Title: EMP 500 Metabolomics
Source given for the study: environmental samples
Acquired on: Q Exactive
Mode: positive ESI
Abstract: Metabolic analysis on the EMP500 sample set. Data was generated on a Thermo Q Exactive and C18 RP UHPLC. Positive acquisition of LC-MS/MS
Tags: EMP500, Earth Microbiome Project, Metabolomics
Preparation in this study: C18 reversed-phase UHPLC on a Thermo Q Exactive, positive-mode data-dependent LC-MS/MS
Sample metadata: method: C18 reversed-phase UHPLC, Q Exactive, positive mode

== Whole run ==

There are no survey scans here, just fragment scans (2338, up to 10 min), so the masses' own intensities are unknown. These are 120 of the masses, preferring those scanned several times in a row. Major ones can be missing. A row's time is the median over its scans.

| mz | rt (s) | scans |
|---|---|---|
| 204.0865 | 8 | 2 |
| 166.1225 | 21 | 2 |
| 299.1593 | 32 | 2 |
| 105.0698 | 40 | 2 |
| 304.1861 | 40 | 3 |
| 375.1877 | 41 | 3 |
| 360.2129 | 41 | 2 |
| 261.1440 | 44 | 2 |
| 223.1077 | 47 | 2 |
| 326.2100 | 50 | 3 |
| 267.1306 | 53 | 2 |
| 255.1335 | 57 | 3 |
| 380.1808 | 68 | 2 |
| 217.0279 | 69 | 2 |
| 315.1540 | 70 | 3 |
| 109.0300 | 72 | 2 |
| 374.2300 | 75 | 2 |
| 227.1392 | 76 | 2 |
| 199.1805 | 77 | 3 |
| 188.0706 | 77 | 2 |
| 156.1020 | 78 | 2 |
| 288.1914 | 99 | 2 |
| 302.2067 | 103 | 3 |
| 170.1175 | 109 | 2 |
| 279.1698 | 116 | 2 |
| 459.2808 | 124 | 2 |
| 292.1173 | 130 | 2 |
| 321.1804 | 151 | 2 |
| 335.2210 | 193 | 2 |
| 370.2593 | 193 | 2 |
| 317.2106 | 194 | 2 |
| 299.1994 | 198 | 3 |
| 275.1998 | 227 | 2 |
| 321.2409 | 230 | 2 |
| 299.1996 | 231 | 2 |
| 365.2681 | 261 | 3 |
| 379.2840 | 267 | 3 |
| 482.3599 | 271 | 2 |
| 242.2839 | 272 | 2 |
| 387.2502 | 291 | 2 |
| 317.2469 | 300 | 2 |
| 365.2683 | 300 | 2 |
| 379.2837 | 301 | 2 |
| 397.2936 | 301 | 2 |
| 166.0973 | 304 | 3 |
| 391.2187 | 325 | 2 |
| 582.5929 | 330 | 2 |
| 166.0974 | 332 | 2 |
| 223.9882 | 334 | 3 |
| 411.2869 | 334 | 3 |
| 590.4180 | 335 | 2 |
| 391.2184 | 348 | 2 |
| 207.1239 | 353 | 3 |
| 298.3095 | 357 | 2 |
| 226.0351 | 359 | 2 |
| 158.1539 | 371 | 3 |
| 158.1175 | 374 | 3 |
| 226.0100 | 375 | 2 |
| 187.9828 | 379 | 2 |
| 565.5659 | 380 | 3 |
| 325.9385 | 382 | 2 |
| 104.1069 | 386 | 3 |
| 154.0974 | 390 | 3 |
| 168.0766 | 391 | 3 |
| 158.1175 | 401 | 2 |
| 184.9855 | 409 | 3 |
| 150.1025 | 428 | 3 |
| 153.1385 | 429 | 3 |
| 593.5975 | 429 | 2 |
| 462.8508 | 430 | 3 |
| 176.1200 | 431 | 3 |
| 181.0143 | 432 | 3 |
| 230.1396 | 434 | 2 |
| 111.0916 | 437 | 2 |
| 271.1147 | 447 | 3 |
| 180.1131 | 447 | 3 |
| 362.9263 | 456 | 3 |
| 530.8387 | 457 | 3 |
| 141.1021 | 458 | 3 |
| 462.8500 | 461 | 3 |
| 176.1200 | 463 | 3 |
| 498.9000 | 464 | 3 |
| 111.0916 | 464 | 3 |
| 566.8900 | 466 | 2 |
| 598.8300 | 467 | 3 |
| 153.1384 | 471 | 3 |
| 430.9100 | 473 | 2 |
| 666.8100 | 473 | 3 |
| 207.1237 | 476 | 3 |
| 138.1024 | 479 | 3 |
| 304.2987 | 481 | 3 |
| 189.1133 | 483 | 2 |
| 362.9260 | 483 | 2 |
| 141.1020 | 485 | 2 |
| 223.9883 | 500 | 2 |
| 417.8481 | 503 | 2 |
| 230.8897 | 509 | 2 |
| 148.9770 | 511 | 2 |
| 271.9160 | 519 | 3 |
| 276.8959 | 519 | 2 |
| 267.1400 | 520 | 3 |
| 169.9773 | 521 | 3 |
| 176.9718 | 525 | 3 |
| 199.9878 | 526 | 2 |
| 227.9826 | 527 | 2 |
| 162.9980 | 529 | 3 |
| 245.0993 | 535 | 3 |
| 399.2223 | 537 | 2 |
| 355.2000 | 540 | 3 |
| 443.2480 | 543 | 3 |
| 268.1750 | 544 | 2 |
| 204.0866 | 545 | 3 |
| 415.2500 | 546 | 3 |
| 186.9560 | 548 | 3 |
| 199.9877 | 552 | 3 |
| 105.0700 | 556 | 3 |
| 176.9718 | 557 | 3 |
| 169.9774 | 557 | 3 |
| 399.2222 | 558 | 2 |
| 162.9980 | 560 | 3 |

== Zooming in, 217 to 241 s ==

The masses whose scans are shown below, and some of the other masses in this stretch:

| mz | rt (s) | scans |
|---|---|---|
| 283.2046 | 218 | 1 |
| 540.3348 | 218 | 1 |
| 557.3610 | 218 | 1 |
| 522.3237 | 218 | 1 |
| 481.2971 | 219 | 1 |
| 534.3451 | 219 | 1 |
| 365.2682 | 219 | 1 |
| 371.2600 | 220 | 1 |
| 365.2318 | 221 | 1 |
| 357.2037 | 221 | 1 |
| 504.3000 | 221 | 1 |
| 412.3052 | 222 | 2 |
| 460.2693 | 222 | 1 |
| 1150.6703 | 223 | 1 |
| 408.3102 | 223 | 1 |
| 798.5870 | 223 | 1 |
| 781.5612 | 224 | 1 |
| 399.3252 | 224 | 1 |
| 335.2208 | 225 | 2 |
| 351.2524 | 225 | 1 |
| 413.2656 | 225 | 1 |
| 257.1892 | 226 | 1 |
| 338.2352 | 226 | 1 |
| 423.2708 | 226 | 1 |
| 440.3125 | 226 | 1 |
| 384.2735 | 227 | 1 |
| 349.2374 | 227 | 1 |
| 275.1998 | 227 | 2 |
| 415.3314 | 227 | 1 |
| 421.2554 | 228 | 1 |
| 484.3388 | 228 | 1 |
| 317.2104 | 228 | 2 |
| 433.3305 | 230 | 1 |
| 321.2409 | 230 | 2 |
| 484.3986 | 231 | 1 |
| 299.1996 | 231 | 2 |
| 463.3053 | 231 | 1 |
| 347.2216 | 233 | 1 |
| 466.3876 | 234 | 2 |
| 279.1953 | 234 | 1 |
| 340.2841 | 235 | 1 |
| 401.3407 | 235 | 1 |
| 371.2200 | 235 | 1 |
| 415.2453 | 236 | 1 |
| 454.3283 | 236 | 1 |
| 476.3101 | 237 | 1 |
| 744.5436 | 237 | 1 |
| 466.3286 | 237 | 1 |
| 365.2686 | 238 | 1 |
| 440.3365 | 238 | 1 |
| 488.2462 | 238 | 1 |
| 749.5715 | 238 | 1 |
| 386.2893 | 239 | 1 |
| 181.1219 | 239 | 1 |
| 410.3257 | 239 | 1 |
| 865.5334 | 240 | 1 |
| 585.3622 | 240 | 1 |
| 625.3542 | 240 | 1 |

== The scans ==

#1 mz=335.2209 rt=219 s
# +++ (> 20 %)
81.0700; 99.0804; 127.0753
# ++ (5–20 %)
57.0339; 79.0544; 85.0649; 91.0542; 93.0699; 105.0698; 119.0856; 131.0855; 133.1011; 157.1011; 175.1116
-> Composition C20H31O4+; not identified further.
Peak formulas, by exact mass: 175.1116: C12H15O+; 157.1011: C12H13+; 133.1011: C10H13+; 131.0855: C10H11+; 127.0753: C7H11O2+; 119.0856: C9H11+; 105.0698: C8H9+; 99.0804: C6H11O+; 93.0699: C7H9+; 91.0542: C7H7+; 85.0649: C5H9O+; 81.0700: C6H9+; 79.0544: C6H7+; 57.0339: C3H5O+

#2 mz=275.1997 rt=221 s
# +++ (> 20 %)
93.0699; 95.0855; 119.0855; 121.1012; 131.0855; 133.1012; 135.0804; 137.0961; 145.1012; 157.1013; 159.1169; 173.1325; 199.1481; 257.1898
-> Composition C18H27O2+; not identified further. Class: Prenol lipids.
Peak formulas, by exact mass: 257.1898: C18H25O+ (H2O lost); 199.1481: C15H19+ (C3H8O2 lost); 173.1325: C13H17+; 159.1169: C12H15+; 157.1013: C12H13+; 145.1012: C11H13+; 137.0961: C9H13O+; 135.0804: C9H11O+; 133.1012: C10H13+; 131.0855: C10H11+; 121.1012: C9H13+; 119.0855: C9H11+; 95.0855: C7H11+; 93.0699: C7H9+

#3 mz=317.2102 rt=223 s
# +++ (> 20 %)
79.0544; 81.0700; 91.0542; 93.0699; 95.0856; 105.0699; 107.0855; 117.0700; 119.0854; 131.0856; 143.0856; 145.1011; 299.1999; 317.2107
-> Best ion formula, uncertain: C20H29O3+.
Peak formulas, by exact mass: 317.2107: C20H29O3+ (precursor); 299.1999: C20H27O2+ (H2O lost); 145.1011: C11H13+; 143.0856: C11H11+; 131.0856: C10H11+; 119.0854: C9H11+; 117.0700: C9H9+; 107.0855: C8H11+; 105.0699: C8H9+; 95.0856: C7H11+; 93.0699: C7H9+; 91.0542: C7H7+; 81.0700: C6H9+; 79.0544: C6H7+

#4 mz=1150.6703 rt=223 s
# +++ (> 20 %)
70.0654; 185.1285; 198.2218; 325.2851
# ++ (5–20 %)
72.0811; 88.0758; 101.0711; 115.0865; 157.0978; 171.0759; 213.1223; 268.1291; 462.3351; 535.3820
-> Small ions: 171.0759 C7H11N2O3+, 115.0865 C5H11N2O+, 101.0711 C4H9N2O+, 88.0758 C4H10NO+, 72.0811 C4H10N+, 70.0654 C4H8N+. Commonly read as 70.0654 (proline immonium), though other structures fit. Formula: undetermined. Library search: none.

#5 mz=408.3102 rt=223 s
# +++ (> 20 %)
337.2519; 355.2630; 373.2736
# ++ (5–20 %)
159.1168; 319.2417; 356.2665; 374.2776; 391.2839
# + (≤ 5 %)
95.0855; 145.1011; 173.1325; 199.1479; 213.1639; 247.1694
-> [M+NH4]+ of C24H38O4; a weak lead is 7alpha-hydroxy-3-oxo-5beta-cholan-24-oate, CC(CCC(=O)O)C1CCC2C3C(O)CC4CC(=O)CCC4(C)C3CCC12C or something close to it.
Peak formulas, by exact mass: 391.2839: C24H39O4+ (NH3 lost); 373.2736: C24H37O3+ (H2O + NH3 lost); 355.2630: C24H35O2+ (2 H2O + NH3 lost); 337.2519: C24H33O+; 319.2417: C24H31+; 247.1694: C16H23O2+; 213.1639: C16H21+; 199.1479: C15H19+; 173.1325: C13H17+; 159.1168: C12H15+; 145.1011: C11H13+; 95.0855: C7H11+

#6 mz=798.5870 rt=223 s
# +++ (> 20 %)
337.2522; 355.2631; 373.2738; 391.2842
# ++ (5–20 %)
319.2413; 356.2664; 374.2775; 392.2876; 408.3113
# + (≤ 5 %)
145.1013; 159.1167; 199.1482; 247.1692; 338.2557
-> Elutes with scan 5, and the two masses fit one molecule, C24H38O4, as [M+NH4]+ there and [2M+NH4]+ here. [2M+NH4]+ of C24H38O4; a weak lead is 7alpha-hydroxy-3-oxo-5beta-cholan-24-oate, CC(CCC(=O)O)C1CCC2C3C(O)CC4CC(=O)CCC4(C)C3CCC12C or something close to it. Class: Steroids and steroid derivatives. Another ion of the same compound would help confirm this.
Peak formulas, by exact mass: 408.3113: C24H42NO4+; 391.2842: C24H39O4+; 373.2738: C24H37O3+; 355.2631: C24H35O2+; 337.2522: C24H33O+; 319.2413: C24H31+

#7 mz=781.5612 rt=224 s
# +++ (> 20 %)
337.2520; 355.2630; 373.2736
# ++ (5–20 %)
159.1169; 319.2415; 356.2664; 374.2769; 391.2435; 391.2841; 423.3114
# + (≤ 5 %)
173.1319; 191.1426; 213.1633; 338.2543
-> Appears at about the same time as scan 5, and together they fit one molecule, C24H38O4, as [M+NH4]+ there and [2M+H]+ here. The ion is then C48H77O8+.
Peak formulas, by exact mass: 423.3114: C25H43O5+; 391.2841: C24H39O4+; 391.2435: C30H31+; 373.2736: C24H37O3+; 355.2630: C24H35O2+; 337.2520: C24H33O+; 319.2415: C24H31+; 159.1169: C12H15+

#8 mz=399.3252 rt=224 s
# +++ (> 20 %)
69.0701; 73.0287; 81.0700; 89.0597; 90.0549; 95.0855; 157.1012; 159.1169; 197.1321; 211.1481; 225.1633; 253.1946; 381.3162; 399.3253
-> Composition C27H43O2+; not identified further.
Ranked candidates: CC(CO)CCCC(C)C1CCC2C3C(O)C=C4CC(O)CCC4(C)C3CC(O)C12C as [M+H-2H2O]+ (0.27); C=C1C(=CC=C2C=CCC3(C)C2CCC3C(C)CCCC(C)(C)O)CCCC1O as [M+H]+ (0.05); CC(CCCC(C)(C)O)C1CCC2C3=CC=C4CC(O)C=CC4(C)C3CCC21C as [M+H]+ (0.03); Secalciferol, C=C1CCC(O)CC1=CC=C1CCCC2(C)C1CCC2C(C)CCC(O)C(C)(C)O as [M+H-H2O]+ (0.03); other (0.62)
Peak formulas, by exact mass: 399.3253: C27H43O2+ (precursor); 381.3162: C27H41O+ (H2O lost); 253.1946: C19H25+; 225.1633: C17H21+; 211.1481: C16H19+; 197.1321: C15H17+; 159.1169: C12H15+; 157.1012: C12H13+; 95.0855: C7H11+; 81.0700: C6H9+; 73.0287: C3H5O2+; 69.0701: C5H9+

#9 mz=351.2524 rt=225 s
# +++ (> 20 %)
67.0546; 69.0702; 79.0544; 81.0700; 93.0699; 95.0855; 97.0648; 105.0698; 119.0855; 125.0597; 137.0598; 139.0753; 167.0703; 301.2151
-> Composition C21H35O4+; not identified further.
Peak formulas, by exact mass: 301.2151: C20H29O2+; 167.0703: C9H11O3+; 139.0753: C8H11O2+; 137.0598: C8H9O2+; 125.0597: C7H9O2+; 119.0855: C9H11+; 105.0698: C8H9+; 97.0648: C6H9O+; 95.0855: C7H11+; 93.0699: C7H9+; 81.0700: C6H9+; 79.0544: C6H7+; 69.0702: C5H9+; 67.0546: C5H7+

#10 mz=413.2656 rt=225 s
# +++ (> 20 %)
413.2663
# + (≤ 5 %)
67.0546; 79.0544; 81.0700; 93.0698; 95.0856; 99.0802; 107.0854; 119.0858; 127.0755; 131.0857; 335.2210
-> Comes out with scan 5, and the two masses fit one molecule, C24H38O4, as [M+NH4]+ there and [M+Na]+ here. That would make the ion C24H38NaO4+.
Ranked candidates for C24H38O4 [M+Na]+: Apocholic acid, CC(CCC(=O)O)C1CCC2=C3CCC4CC(O)CCC4(C)C3CC(O)C21C (0.25); 3a,7k-chenodeoxy-cholic-acid, CC(CCC(=O)O)C1CCC2C3C(=O)CC4CC(O)CCC4(C)C3CCC12C (0.07); other (0.68)
Peak formulas, by exact mass: 413.2663: C24H38NaO4+ (precursor); 335.2210: C20H31O4+ (C4H7Na lost); 131.0857: C10H11+; 127.0755: C7H11O2+; 119.0858: C9H11+; 107.0854: C8H11+; 99.0802: C6H11O+; 95.0856: C7H11+; 93.0698: C7H9+; 81.0700: C6H9+; 79.0544: C6H7+; 67.0546: C5H7+

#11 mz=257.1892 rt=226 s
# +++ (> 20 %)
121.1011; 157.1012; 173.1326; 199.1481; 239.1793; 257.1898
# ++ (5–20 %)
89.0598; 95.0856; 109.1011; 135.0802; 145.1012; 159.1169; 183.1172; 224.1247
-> Composition C18H25O+; not identified further.
Peak formulas, by exact mass: 257.1898: C18H25O+ (precursor); 239.1793: C18H23+ (H2O lost); 199.1481: C15H19+ (C3H6O lost); 183.1172: C14H15+ (C4H10O lost); 173.1326: C13H17+ (C5H8O lost); 159.1169: C12H15+ (C6H10O lost); 157.1012: C12H13+; 145.1012: C11H13+; 135.0802: C9H11O+; 121.1011: C9H13+; 109.1011: C8H13+; 95.0856: C7H11+

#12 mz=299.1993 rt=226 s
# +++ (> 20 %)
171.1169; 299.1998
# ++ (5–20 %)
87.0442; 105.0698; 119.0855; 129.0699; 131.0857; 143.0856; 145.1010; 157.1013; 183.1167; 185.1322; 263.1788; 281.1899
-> Composition C20H27O2+; not identified further.
Peak formulas, by exact mass: 299.1998: C20H27O2+ (precursor); 281.1899: C20H25O+ (H2O lost); 263.1788: C20H23+ (2 H2O lost); 185.1322: C14H17+; 183.1167: C14H15+; 171.1169: C13H15+; 157.1013: C12H13+; 145.1010: C11H13+; 143.0856: C11H11+; 131.0857: C10H11+; 129.0699: C10H9+; 119.0855: C9H11+; 105.0698: C8H9+; 87.0442: C4H7O2+

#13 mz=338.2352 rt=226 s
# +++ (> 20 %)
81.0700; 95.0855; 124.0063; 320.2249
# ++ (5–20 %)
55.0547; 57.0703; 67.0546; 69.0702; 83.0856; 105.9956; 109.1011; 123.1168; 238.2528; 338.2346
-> Ion C16H36NO4S+, likely [M+H]+ of C16H35NO4S; structure open.
Ranked candidates for C16H35NO4S [M+H]+: CCCCCCCCCCCCCC(O)C(N)CS(=O)(=O)O (in silico) (0.14); CCCCCCCCCCCCC(O)CC(N)CS(=O)(=O)O (in silico) (0.04); other (0.82)
Peak formulas, by exact mass: 338.2346: C16H36NO4S+ (precursor); 320.2249: C16H34NO3S+ (H2O lost); 238.2528: C16H32N+; 124.0063: C2H6NO3S+; 123.1168: C9H15+; 109.1011: C8H13+; 105.9956: C2H4NO2S+; 95.0855: C7H11+; 83.0856: C6H11+; 81.0700: C6H9+; 69.0702: C5H9+; 67.0546: C5H7+; 57.0703: C4H9+; 55.0547: C4H7+

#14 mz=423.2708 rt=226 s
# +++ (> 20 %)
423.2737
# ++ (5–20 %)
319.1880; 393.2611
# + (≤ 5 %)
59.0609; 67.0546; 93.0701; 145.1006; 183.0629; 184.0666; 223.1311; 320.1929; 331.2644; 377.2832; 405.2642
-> Best ion formula, uncertain: C22H40NaO6+.
Peak formulas, by exact mass: 423.2737: C22H40NaO6+ (precursor); 393.2611: C21H38NaO5+ (CH2O lost); 331.2644: C22H35O2+; 319.1880: C17H28NaO4+; 223.1311: C11H20NaO3+; 183.0629: C7H12NaO4+; 145.1006: C11H13+; 93.0701: C7H9+; 67.0546: C5H7+

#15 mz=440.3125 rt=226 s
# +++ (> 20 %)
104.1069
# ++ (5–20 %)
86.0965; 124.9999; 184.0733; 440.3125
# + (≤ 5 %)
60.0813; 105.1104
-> Ion C21H47NO6P+, likely [M+H]+ of C21H46NO6P; structure open.
Peak formulas, by exact mass: 440.3125: C21H47NO6P+ (precursor); 184.0733: C5H15NO4P+; 124.9999: C2H6O4P+; 104.1069: C5H14NO+; 86.0965: C5H12N+

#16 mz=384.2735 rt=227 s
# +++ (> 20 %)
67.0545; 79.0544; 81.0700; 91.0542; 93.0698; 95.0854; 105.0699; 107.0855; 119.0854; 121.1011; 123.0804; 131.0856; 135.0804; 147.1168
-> Level 3: related to the [M+NH4]+ ion of 14-hydroxy-14-(hydroxymethyl)-5,9-dimethyltetracyclo[11.2.1.0,.0,]hexadecane-5-carboxylic acid, CC1(C(=O)O)CCCC2(C)C3CCC4CC3(CCC12)CC4(O)CO, with +CH2O (+30.0106 Da). Likely C21H34O5, observed as [M+NH4]+. The link is tentative.
Peak formulas, by exact mass: 147.1168: C11H15+; 135.0804: C9H11O+; 131.0856: C10H11+; 123.0804: C8H11O+; 121.1011: C9H13+; 119.0854: C9H11+; 107.0855: C8H11+; 105.0699: C8H9+; 95.0854: C7H11+; 93.0698: C7H9+; 91.0542: C7H7+; 81.0700: C6H9+; 79.0544: C6H7+; 67.0545: C5H7+

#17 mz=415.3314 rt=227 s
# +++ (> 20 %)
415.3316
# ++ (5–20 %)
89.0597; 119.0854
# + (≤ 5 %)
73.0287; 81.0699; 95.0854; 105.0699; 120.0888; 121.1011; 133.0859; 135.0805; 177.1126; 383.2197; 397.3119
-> Best ion formula, uncertain: C26H43N2O2+. A better scan would help confirm this.
Peak formulas, by exact mass: 415.3316: C26H43N2O2+ (precursor); 135.0805: C9H11O+; 121.1011: C9H13+; 119.0854: C9H11+; 105.0699: C8H9+; 95.0854: C7H11+; 81.0699: C6H9+; 73.0287: C3H5O2+

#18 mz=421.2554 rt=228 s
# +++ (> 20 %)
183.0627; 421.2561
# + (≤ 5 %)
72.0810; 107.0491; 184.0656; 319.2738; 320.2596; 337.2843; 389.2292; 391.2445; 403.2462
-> Best ion formula, uncertain: C22H38NaO6+.
Ranked candidates for C22H38O6 [M+Na]+: CC(=CCCC(=CCO)CO)CCC=C(C)CC(CC(=O)O)C(O)C(C)(C)O (0.12); CC(=CCCC(=CCO)CO)CCC=C(C)CC(O)C(CC(=O)O)C(C)(C)O (0.06); other (0.82)
Peak formulas, by exact mass: 421.2561: C22H38NaO6+ (precursor); 403.2462: C22H36NaO5+ (H2O lost); 389.2292: C21H34NaO5+ (CH4O lost); 183.0627: C7H12NaO4+

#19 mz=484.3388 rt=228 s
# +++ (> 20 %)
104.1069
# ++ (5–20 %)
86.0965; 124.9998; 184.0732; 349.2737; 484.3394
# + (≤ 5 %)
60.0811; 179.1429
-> Ion C23H51NO7P+, likely [M+H]+ of C23H50NO7P; structure open.
Peak formulas, by exact mass: 484.3394: C23H51NO7P+ (precursor); 349.2737: C22H37O3+; 184.0732: C5H15NO4P+; 124.9998: C2H6O4P+; 104.1069: C5H14NO+; 86.0965: C5H12N+

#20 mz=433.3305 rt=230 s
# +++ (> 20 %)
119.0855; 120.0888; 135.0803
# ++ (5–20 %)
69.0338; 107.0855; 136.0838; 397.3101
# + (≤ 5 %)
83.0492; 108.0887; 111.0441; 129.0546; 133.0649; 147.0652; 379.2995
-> Best ion formula, uncertain: C27H45O4+.
Peak formulas, by exact mass: 397.3101: C27H41O2+ (2 H2O lost); 135.0803: C9H11O+; 129.0546: C6H9O3+; 119.0855: C9H11+; 107.0855: C8H11+; 69.0338: C4H5O+

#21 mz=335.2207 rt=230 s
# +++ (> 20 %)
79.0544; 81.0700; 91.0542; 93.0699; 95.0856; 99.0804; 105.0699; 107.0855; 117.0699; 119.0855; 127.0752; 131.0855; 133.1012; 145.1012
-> Composition C20H31O4+; not identified further.
Peak formulas, by exact mass: 145.1012: C11H13+; 133.1012: C10H13+; 131.0855: C10H11+; 127.0752: C7H11O2+; 119.0855: C9H11+; 117.0699: C9H9+; 107.0855: C8H11+; 105.0699: C8H9+; 99.0804: C6H11O+; 95.0856: C7H11+; 93.0699: C7H9+; 91.0542: C7H7+; 81.0700: C6H9+; 79.0544: C6H7+

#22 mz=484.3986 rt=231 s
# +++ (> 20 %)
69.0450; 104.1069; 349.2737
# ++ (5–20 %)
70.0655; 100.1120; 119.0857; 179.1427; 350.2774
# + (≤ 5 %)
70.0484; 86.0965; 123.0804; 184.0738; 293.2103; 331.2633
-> Small ions: 119.0857 C9H11+, 104.1069 C5H14NO+, 100.1120 C6H14N+, 70.0655 C4H8N+, 69.0450 C3H5N2+. Commonly read as 104.1069 (choline), though other structures fit. Formula: undetermined. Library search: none.

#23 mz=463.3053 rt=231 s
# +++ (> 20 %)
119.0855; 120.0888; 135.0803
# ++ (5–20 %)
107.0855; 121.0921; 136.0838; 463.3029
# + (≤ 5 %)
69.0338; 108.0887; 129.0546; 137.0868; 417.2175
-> Best ion formula, uncertain: C27H43O6+. A better scan would help confirm this.
Peak formulas, by exact mass: 463.3029: C27H43O6+ (precursor); 135.0803: C9H11O+; 119.0855: C9H11+; 107.0855: C8H11+; 69.0338: C4H5O+

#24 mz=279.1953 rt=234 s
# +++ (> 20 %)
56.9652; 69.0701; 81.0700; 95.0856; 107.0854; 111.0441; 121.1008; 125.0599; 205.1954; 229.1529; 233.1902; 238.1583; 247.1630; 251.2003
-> Composition C17H27O3+; not identified further.
Peak formulas, by exact mass: 251.2003: C16H27O2+ (CO lost); 233.1902: C16H25O+ (CH2O2 lost); 205.1954: C15H25+ (C2H2O3 lost); 125.0599: C7H9O2+; 121.1008: C9H13+; 111.0441: C6H7O2+; 107.0854: C8H11+; 95.0856: C7H11+; 81.0700: C6H9+; 69.0701: C5H9+

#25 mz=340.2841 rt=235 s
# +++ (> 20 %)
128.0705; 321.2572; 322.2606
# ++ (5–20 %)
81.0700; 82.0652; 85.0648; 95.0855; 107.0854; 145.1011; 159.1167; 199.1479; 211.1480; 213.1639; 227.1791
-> Best ion formula, uncertain: C20H38NO3+.
Peak formulas, by exact mass: 227.1791: C17H23+; 159.1167: C12H15+; 145.1011: C11H13+; 128.0705: C6H10NO2+; 107.0854: C8H11+; 95.0855: C7H11+; 85.0648: C5H9O+; 82.0652: C5H8N+; 81.0700: C6H9+

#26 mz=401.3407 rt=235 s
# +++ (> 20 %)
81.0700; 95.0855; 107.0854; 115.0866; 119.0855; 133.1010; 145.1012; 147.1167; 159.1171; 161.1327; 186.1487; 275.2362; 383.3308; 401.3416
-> [M+H-2H2O]+ of C27H48O4; best candidate, uncertain: 5beta-cholestane-3alpha,7alpha,12alpha,26-tetrol, CC(CO)CCCC(C)C1CCC2C3C(O)CC4CC(O)CCC4(C)C3CC(O)C12C.
Ranked candidates for C27H48O4 [M+H-2H2O]+: 5beta-cholestane-3alpha,7alpha,12alpha,26-tetrol, CC(CO)CCCC(C)C1CCC2C3C(O)CC4CC(O)CCC4(C)C3CC(O)C12C (0.55); Cholestane-3,5,6,26-tetrol, CC(CO)CCCC(C)C1CCC2C3CC(O)C4(O)CC(O)CCC4(C)C3CCC12C (0.05); other (0.40)
Peak formulas, by exact mass: 401.3416: C27H45O2+ (precursor); 383.3308: C27H43O+ (H2O lost); 275.2362: C19H31O+; 161.1327: C12H17+; 159.1171: C12H15+; 147.1167: C11H15+; 145.1012: C11H13+; 133.1010: C10H13+; 119.0855: C9H11+; 107.0854: C8H11+; 95.0855: C7H11+; 81.0700: C6H9+

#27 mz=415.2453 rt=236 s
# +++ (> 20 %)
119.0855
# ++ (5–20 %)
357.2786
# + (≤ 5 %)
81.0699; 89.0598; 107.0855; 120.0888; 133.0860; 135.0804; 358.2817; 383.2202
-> Best ion formula, uncertain: C25H35O5+. Another ion of the same compound would help confirm this.
Peak formulas, by exact mass: 119.0855: C9H11+

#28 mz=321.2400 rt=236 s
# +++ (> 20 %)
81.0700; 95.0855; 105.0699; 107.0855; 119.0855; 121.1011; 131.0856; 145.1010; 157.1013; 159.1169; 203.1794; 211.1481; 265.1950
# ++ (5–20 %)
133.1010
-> Composition C18H34NaO3+; not identified further. Another ion of the same compound would help confirm this.
Peak formulas, by exact mass: 203.1794: C15H23+; 159.1169: C12H15+; 145.1010: C11H13+; 133.1010: C10H13+; 131.0856: C10H11+; 121.1011: C9H13+; 119.0855: C9H11+; 107.0855: C8H11+; 105.0699: C8H9+; 95.0855: C7H11+; 81.0700: C6H9+

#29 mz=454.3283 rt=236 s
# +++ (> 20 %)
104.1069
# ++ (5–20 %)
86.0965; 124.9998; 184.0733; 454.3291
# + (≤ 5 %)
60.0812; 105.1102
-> Probably LPC O-14:0, C22H48NO6P, as [M+H]+.
Peak formulas, by exact mass: 454.3291: C22H49NO6P+ (precursor); 184.0733: C5H15NO4P+; 124.9998: C2H6O4P+; 104.1069: C5H14NO+; 86.0965: C5H12N+; 60.0812: C3H10N+

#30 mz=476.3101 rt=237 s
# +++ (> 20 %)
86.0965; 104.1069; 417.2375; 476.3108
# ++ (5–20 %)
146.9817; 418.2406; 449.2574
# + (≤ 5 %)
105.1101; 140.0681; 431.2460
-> Comes out with scan 29, and together they fit one molecule, C22H48NO6P, as [M+H]+ there and [M+Na]+ here. Probably LPC O-14:0, C22H48NO6P, as [M+Na]+.
Peak formulas, by exact mass: 476.3108: C22H48NNaO6P+ (precursor); 417.2375: C19H39NaO6P+ (C3H9N lost); 146.9817: C2H5NaO4P+; 104.1069: C5H14NO+; 86.0965: C5H12N+

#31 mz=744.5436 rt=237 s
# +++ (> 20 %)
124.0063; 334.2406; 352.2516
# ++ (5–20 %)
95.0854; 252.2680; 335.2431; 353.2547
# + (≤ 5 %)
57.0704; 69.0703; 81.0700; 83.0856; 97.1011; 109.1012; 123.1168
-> Small ions: 95.0854 C7H11+. Candidate ion formulas, none certain: C41H78NO8S+ 0.11. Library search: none.

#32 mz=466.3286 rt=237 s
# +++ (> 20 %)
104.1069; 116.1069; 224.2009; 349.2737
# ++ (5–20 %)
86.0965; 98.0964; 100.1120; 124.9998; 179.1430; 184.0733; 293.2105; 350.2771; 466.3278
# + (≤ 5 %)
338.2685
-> Ion C23H49NO6P+, likely [M+H]+ of C23H48NO6P; structure open. Class: Glycerophospholipids.
Peak formulas, by exact mass: 466.3278: C23H49NO6P+ (precursor); 349.2737: C22H37O3+; 338.2685: C20H36NO3+; 224.2009: C14H26NO+; 184.0733: C5H15NO4P+; 179.1430: C12H19O+; 124.9998: C2H6O4P+; 116.1069: C6H14NO+; 104.1069: C5H14NO+; 100.1120: C6H14N+; 98.0964: C6H12N+; 86.0965: C5H12N+

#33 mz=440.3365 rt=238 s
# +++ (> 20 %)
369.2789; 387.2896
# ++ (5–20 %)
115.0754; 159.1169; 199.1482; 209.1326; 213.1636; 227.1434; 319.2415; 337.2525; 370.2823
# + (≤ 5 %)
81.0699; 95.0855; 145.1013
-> [M+NH4]+ of C25H42O5. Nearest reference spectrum Cholic Acid, Methyl Ester, COC(=O)CCC(C)C1CCC2C3C(O)CC4CC(O)CCC4(C)C3CC(O)C12C; the fit is partial, so an isomer is as likely.
Peak formulas, by exact mass: 387.2896: C25H39O3+ (2 H2O + NH3 lost); 369.2789: C25H37O2+; 337.2525: C24H33O+; 213.1636: C16H21+; 209.1326: C16H17+; 199.1482: C15H19+; 159.1169: C12H15+; 115.0754: C6H11O2+

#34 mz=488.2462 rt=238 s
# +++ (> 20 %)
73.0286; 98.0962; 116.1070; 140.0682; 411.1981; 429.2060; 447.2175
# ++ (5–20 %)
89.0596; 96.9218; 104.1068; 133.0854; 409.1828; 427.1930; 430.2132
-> Small ions: 116.1070 C6H14NO+, 104.1068 C5H14NO+, 98.0962 C6H12N+, 89.0596 C4H9O2+, 73.0286 C3H5O2+. Formula: undetermined. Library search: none.

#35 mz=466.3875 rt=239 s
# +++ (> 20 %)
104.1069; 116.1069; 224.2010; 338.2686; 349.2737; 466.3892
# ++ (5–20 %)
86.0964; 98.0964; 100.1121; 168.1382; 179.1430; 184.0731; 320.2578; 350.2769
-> Best ion formula, uncertain: C28H52NO4+.
Peak formulas, by exact mass: 466.3892: C28H52NO4+ (precursor); 349.2737: C22H37O3+; 338.2686: C20H36NO3+; 320.2578: C20H34NO2+; 224.2010: C14H26NO+; 179.1430: C12H19O+; 168.1382: C10H18NO+; 116.1069: C6H14NO+; 104.1069: C5H14NO+; 100.1121: C6H14N+; 98.0964: C6H12N+; 86.0964: C5H12N+

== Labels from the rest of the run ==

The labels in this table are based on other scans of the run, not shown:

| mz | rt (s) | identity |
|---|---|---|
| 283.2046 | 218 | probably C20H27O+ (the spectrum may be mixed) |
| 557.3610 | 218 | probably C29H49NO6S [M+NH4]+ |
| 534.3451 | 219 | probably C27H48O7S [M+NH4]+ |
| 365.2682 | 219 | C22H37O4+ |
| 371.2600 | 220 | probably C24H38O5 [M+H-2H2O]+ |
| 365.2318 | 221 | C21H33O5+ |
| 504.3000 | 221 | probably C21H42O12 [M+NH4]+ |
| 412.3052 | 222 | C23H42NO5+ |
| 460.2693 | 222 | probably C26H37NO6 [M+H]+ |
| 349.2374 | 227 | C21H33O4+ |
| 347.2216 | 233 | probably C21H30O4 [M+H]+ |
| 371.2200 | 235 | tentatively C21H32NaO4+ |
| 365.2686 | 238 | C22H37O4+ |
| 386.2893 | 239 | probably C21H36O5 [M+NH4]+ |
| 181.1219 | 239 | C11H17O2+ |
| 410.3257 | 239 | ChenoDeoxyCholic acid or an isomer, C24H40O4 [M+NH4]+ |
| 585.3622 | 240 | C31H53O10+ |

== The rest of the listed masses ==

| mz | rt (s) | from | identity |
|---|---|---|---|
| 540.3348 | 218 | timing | probably [M+H]+ of the molecule that gives 557.3610 (C29H49NO6S) |
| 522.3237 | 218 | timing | probably [M+H-H2O]+ of the molecule that gives 557.3610 (C29H49NO6S) |
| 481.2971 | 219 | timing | probably [M+H-2H2O]+ of the molecule that gives 534.3451 (C27H48O7S) |
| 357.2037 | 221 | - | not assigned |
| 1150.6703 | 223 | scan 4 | not assigned |
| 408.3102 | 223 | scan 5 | tentatively 7alpha-hydroxy-3-oxo-5beta-cholan-24-oate or an isomer, C24H38O4 [M+NH4]+ |
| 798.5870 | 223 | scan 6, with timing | probably [2M+NH4]+ of the molecule that gives 408.3102 (tentatively 7alpha-hydroxy-3-oxo-5beta-cholan-24-oate or an isomer) |
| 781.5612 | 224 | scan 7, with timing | probably [2M+H]+ of the molecule that gives 408.3102 (tentatively 7alpha-hydroxy-3-oxo-5beta-cholan-24-oate or an isomer) |
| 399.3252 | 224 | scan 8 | C27H43O2+ |
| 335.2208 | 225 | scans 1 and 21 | C20H31O4+ |
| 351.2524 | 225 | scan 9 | C21H35O4+ |
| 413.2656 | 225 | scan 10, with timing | probably [M+Na]+ of the molecule that gives 408.3102 (tentatively 7alpha-hydroxy-3-oxo-5beta-cholan-24-oate or an isomer) |
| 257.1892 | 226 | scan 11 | C18H25O+ |
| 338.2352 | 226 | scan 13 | probably C16H35NO4S [M+H]+ |
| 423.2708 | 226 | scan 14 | tentatively C22H40NaO6+ |
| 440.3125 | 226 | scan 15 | probably C21H46NO6P [M+H]+ |
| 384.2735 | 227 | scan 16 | probably C21H34O5 [M+NH4]+ |
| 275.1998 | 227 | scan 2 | C18H27O2+ |
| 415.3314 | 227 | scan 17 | tentatively C26H43N2O2+ |
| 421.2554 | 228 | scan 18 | tentatively C22H38NaO6+ |
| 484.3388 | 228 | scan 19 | probably C23H50NO7P [M+H]+ |
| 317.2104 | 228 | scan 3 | tentatively C20H29O3+ |
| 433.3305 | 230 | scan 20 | tentatively C27H45O4+ |
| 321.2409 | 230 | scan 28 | probably C18H34NaO3+ |
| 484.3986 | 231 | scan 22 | not assigned |
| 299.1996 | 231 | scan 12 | C20H27O2+ |
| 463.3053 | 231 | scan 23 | tentatively C27H43O6+ |
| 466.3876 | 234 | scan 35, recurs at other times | tentatively C28H52NO4+ (perhaps background, or a peak's tail) |
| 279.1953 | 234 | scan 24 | C17H27O3+ |
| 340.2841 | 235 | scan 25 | tentatively C20H38NO3+ |
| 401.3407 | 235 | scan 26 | tentatively 5beta-cholestane-3alpha,7alpha,12alpha,26-tetrol, C27H48O4 [M+H-2H2O]+ |
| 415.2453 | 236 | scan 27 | tentatively C25H35O5+ |
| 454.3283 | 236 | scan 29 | likely LPC O-14:0, C22H48NO6P [M+H]+ |
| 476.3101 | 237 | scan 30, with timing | probably [M+Na]+ of the molecule that gives 454.3283 (likely LPC O-14:0) |
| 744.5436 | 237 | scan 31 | not assigned |
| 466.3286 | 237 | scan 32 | probably C23H48NO6P [M+H]+ |
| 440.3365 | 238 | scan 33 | tentatively Cholic Acid, Methyl Ester or an isomer, C25H42O5 [M+NH4]+ |
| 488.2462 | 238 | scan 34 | not assigned |
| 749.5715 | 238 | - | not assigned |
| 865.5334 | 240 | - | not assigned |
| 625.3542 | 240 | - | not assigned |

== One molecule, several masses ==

- At 218 s, 3 masses probably come from one molecule, C29H49NO6S: 557.3610 [M+NH4]+, 540.3348 [M+H]+ and 522.3237 [M+H-H2O]+.
- At 219 s, 2 masses probably come from one molecule, C27H48O7S: 534.3451 [M+NH4]+ and 481.2971 [M+H-2H2O]+.
- At 223 s, 4 masses probably come from one molecule, tentatively 7alpha-hydroxy-3-oxo-5beta-cholan-24-oate or an isomer (C24H38O4): 408.3102 [M+NH4]+, 413.2656 [M+Na]+, 781.5612 [2M+H]+ and 798.5870 [2M+NH4]+.
- At 236 s, 2 masses probably come from one molecule, likely LPC O-14:0 (C22H48NO6P): 454.3283 [M+H]+ and 476.3101 [M+Na]+.